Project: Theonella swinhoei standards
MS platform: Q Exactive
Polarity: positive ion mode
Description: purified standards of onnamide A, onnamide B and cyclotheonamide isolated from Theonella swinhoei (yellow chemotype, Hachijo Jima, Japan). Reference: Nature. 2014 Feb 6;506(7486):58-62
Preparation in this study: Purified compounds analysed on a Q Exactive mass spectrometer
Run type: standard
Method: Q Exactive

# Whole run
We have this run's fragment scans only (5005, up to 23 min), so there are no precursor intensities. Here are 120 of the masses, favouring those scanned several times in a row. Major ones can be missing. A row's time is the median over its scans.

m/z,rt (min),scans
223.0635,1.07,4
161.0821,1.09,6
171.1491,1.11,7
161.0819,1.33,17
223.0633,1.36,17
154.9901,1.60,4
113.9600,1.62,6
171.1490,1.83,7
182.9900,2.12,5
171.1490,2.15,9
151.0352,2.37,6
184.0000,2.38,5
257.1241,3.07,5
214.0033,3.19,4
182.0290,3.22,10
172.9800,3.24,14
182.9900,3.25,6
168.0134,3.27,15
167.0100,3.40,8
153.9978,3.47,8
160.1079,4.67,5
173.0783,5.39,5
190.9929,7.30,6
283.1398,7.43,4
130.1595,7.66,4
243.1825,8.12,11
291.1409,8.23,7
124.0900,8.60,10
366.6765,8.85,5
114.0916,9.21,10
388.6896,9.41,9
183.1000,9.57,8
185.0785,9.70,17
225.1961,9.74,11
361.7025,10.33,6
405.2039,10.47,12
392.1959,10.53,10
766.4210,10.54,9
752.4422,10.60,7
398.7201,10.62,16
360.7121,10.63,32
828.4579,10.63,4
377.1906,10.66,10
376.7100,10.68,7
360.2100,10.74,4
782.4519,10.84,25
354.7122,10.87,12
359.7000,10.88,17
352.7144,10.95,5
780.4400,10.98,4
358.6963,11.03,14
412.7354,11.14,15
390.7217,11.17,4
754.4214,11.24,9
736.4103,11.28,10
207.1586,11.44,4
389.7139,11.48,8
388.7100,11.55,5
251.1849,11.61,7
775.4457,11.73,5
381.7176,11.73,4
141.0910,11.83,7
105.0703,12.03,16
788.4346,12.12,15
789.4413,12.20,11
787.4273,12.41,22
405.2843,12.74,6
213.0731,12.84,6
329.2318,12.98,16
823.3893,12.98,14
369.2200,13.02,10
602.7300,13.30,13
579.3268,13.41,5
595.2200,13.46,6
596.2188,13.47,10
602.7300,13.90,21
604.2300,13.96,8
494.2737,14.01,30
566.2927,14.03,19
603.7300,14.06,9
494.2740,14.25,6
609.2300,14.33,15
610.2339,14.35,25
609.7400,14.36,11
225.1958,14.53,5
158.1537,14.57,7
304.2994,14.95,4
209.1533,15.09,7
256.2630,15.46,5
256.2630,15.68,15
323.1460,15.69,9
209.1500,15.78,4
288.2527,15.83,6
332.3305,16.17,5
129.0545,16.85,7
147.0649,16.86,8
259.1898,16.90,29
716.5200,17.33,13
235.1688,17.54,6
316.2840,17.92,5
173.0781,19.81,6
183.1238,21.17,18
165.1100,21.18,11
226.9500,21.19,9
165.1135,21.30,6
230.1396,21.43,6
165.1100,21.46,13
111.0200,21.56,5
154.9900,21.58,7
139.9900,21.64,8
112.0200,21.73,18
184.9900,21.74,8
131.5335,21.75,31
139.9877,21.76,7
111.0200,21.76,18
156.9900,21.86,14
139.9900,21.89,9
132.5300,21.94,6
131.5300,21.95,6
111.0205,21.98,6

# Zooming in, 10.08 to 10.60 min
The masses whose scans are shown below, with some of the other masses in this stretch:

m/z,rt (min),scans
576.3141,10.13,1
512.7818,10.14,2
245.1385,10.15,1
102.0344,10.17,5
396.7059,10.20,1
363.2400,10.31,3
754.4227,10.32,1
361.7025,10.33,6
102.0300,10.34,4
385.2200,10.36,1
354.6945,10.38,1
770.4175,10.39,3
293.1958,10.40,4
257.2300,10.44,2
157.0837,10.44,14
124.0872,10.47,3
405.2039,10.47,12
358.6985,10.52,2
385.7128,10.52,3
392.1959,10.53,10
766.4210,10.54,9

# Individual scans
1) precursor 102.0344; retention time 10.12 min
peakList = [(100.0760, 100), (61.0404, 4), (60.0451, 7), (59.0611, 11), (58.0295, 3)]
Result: Unknown.

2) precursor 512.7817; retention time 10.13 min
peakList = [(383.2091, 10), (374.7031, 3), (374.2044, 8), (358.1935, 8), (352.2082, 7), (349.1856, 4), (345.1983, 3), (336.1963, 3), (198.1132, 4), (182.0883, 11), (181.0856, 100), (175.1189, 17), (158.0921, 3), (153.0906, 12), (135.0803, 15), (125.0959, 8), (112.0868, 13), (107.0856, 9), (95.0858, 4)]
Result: Fragments with one fitting formula: 112.0868 C5H10N3+, 107.0856 C8H11+.

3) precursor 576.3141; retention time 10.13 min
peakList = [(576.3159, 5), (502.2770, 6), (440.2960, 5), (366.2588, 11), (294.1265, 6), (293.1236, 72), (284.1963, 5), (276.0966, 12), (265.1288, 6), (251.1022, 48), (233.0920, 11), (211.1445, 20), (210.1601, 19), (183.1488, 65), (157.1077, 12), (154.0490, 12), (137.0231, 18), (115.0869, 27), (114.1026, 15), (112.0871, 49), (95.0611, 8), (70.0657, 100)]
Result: Fragments with one fitting formula: 115.0869 C5H11N2O+, 114.1026 C5H12N3+, 112.0871 C5H10N3+, 95.0611 C5H7N2+, 70.0657 C4H8N+.

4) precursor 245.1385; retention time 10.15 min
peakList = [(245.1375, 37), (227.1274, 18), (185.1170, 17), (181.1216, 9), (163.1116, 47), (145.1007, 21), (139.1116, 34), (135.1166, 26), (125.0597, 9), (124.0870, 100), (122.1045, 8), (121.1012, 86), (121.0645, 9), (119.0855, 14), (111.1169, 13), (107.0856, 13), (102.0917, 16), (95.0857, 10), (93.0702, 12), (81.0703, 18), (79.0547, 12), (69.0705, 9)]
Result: Assigned ions: 163.1116 C11H15O+, 139.1116 C9H15O+, 135.1166 C10H15+, 121.1012 C9H13+. Likely formula C12H20O5 ([M+H]+, ion C12H21O5+).
Chance of each structure for C12H20O5 [M+H]+: Pandangolide 1a, CC1CCCCCC(O)C(=O)C(O)CC(=O)O1, p=0.05 | 6-[5-(carboxymethyl)oxolan-2-yl]hexanoic acid, O=C(O)CCCCCC1CCC(CC(=O)O)O1, p=0.05 | O=C(O)CCCCCCCC1OC(=O)CC1O, p=0.03 | none of these, p=0.87

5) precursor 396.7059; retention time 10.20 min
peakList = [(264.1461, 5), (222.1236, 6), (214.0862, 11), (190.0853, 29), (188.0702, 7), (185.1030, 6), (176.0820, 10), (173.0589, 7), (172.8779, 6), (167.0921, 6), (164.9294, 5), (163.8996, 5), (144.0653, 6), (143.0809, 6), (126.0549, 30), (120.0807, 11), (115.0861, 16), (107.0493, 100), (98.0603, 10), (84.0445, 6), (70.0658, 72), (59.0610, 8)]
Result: Fragments with one fitting formula: 120.0807 C8H10N+, 107.0493 C7H7O+, 98.0603 C5H8NO+, 70.0658 C4H8N+, 59.0610 C2H7N2+.

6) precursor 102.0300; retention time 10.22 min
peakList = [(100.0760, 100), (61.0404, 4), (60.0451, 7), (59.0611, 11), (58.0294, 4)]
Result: Not annotated.

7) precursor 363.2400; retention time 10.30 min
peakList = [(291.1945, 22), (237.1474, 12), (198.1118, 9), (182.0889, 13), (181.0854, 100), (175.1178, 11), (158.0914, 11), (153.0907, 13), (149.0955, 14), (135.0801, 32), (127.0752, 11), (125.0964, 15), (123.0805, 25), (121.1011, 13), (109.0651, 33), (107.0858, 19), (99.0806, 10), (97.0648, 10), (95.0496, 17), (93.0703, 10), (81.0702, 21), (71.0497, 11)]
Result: Fragments with one fitting formula: 125.0964 C8H13O+, 109.0651 C7H9O+, 107.0858 C8H11+, 95.0496 C6H7O+, 81.0702 C6H9+.

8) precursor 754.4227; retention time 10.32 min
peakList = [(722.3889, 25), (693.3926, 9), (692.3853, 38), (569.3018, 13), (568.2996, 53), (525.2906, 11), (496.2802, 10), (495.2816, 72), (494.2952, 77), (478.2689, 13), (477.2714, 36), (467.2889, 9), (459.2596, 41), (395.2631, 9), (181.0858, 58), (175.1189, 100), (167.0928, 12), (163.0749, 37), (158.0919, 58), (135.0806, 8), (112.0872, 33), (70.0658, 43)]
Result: Fragments with one fitting formula: 135.0806 C9H11O+, 112.0872 C5H10N3+, 70.0658 C4H8N+.

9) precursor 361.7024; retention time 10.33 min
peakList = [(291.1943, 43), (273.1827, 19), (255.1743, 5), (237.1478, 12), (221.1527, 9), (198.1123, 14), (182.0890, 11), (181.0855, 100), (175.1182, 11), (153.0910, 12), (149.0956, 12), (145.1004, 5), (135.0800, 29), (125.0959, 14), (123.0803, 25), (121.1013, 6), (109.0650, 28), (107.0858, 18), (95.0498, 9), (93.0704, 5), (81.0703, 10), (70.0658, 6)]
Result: Fragments with one fitting formula: 121.1013 C9H13+, 109.0650 C7H9O+, 107.0858 C8H11+, 95.0498 C6H7O+, 81.0703 C6H9+.

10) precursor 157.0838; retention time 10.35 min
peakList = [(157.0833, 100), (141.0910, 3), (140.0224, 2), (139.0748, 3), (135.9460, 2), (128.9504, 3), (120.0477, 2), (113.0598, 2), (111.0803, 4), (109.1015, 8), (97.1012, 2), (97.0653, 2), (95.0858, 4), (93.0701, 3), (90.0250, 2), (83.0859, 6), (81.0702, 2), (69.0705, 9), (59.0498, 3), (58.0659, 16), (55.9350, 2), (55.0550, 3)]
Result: Neutral losses: H2O to 139.0748. Fragments with one fitting formula: 113.0598 C6H9O2+, 59.0498 C3H7O+.

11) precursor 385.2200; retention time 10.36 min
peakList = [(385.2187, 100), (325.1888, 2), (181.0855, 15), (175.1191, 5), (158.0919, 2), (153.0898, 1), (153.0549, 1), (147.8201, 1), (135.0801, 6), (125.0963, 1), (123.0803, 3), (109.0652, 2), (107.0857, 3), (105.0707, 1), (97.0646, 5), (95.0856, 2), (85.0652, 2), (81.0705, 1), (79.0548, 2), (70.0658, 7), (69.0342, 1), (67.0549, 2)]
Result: Fragments with one fitting formula: 109.0652 C7H9O+, 107.0857 C8H11+, 95.0856 C7H11+, 85.0652 C5H9O+, 70.0658 C4H8N+.

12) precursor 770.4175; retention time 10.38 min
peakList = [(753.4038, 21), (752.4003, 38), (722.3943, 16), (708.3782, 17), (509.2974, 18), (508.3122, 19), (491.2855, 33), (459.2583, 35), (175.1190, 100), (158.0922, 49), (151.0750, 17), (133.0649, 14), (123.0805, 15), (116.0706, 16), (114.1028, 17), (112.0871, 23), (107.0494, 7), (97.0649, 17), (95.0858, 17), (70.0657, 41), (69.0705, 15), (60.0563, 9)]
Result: Fragments: 175.1190 C6H15N4O2+, 158.0922 C6H12N3O2+. Likely formula C36H59N5O13 ([M+H]+, ion C36H60N5O13+).

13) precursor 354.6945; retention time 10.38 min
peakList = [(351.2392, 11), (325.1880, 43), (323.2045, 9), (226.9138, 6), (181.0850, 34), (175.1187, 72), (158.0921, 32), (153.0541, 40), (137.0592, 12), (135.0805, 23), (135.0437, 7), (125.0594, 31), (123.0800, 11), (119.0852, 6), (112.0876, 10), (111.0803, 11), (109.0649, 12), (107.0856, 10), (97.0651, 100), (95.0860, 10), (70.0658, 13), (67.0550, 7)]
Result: Fragments with one fitting formula: 109.0649 C7H9O+, 107.0856 C8H11+, 97.0651 C6H9O+, 95.0860 C7H11+, 70.0658 C4H8N+.

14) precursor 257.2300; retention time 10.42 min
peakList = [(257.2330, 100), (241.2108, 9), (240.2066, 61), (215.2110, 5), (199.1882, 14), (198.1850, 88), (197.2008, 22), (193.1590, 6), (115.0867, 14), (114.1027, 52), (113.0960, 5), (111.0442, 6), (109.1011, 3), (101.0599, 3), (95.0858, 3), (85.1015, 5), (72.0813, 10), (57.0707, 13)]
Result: Fragments with one fitting formula: 85.1015 C6H13+, 57.0707 C4H9+.

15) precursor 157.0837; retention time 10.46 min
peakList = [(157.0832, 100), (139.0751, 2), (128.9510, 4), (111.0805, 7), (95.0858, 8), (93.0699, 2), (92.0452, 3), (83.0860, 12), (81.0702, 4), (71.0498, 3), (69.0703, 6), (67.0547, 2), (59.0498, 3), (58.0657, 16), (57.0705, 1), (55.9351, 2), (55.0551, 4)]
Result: Neutral losses: H2O to 139.0751. Fragments with one fitting formula: 59.0498 C3H7O+, 57.0705 C4H9+.

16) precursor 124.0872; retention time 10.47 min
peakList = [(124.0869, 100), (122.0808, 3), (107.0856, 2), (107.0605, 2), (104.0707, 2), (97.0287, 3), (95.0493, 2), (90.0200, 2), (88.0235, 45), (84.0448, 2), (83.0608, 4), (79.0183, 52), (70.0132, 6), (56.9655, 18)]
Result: Ion formula C6H10N3+; adduct and structure open. Possibly formed in the source. Much of the strong signal is not assigned to this ion.

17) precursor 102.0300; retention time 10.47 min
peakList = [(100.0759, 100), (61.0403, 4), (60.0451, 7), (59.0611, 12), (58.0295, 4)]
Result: Not annotated.

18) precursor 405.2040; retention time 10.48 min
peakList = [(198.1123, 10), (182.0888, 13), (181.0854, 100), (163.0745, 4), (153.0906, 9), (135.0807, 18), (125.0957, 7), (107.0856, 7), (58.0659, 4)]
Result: Fragments with one fitting formula: 135.0807 C9H11O+, 107.0856 C8H11+.

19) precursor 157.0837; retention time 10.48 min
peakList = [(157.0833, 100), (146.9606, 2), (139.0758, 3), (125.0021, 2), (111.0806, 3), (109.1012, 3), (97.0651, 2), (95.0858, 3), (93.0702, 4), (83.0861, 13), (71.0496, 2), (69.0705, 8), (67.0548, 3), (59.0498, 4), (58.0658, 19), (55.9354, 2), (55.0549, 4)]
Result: Fragments with one fitting formula: 59.0498 C3H7O+.

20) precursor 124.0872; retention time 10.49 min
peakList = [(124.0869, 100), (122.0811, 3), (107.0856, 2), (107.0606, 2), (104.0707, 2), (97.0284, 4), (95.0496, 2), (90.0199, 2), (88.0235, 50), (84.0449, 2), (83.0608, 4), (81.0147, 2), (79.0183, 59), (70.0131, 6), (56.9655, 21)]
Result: Ion formula C6H10N3+; adduct and structure open. Possibly formed in the source. Much of the strong signal is not assigned to this ion.

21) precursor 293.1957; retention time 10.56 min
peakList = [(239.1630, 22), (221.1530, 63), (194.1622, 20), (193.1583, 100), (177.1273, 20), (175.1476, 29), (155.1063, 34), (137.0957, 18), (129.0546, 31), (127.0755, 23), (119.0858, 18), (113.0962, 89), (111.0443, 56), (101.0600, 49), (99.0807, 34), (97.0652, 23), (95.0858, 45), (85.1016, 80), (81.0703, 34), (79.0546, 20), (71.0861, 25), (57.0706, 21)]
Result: Fragment formulas: 193.1583 C13H21O+, 113.0962 C7H13O+, 111.0443 C6H7O2+, 85.1016 C6H13+. Ion formula probably C14H29O6+.

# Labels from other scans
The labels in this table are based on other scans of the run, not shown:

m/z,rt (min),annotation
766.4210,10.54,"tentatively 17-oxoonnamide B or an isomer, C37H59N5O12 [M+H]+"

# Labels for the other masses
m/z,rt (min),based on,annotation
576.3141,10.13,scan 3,unassigned
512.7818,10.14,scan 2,unassigned
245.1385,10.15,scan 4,probably C12H20O5 [M+H]+
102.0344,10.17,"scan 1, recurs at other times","unassigned (perhaps background, or a peak's tail)"
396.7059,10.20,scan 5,unassigned
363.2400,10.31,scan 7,unassigned
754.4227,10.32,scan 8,unassigned
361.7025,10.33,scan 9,unassigned
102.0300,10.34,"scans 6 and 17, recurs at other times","unassigned (perhaps background, or a peak's tail)"
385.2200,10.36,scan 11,unassigned
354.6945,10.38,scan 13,unassigned
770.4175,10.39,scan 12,probably C36H59N5O13 [M+H]+
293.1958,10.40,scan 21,tentatively C14H29O6+
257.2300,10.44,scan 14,unassigned
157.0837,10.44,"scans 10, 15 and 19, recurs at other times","unassigned (perhaps background, or a peak's tail)"
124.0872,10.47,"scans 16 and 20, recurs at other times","probably C6H10N3+ (the spectrum may be mixed) (perhaps background, or a peak's tail)"
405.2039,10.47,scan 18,unassigned
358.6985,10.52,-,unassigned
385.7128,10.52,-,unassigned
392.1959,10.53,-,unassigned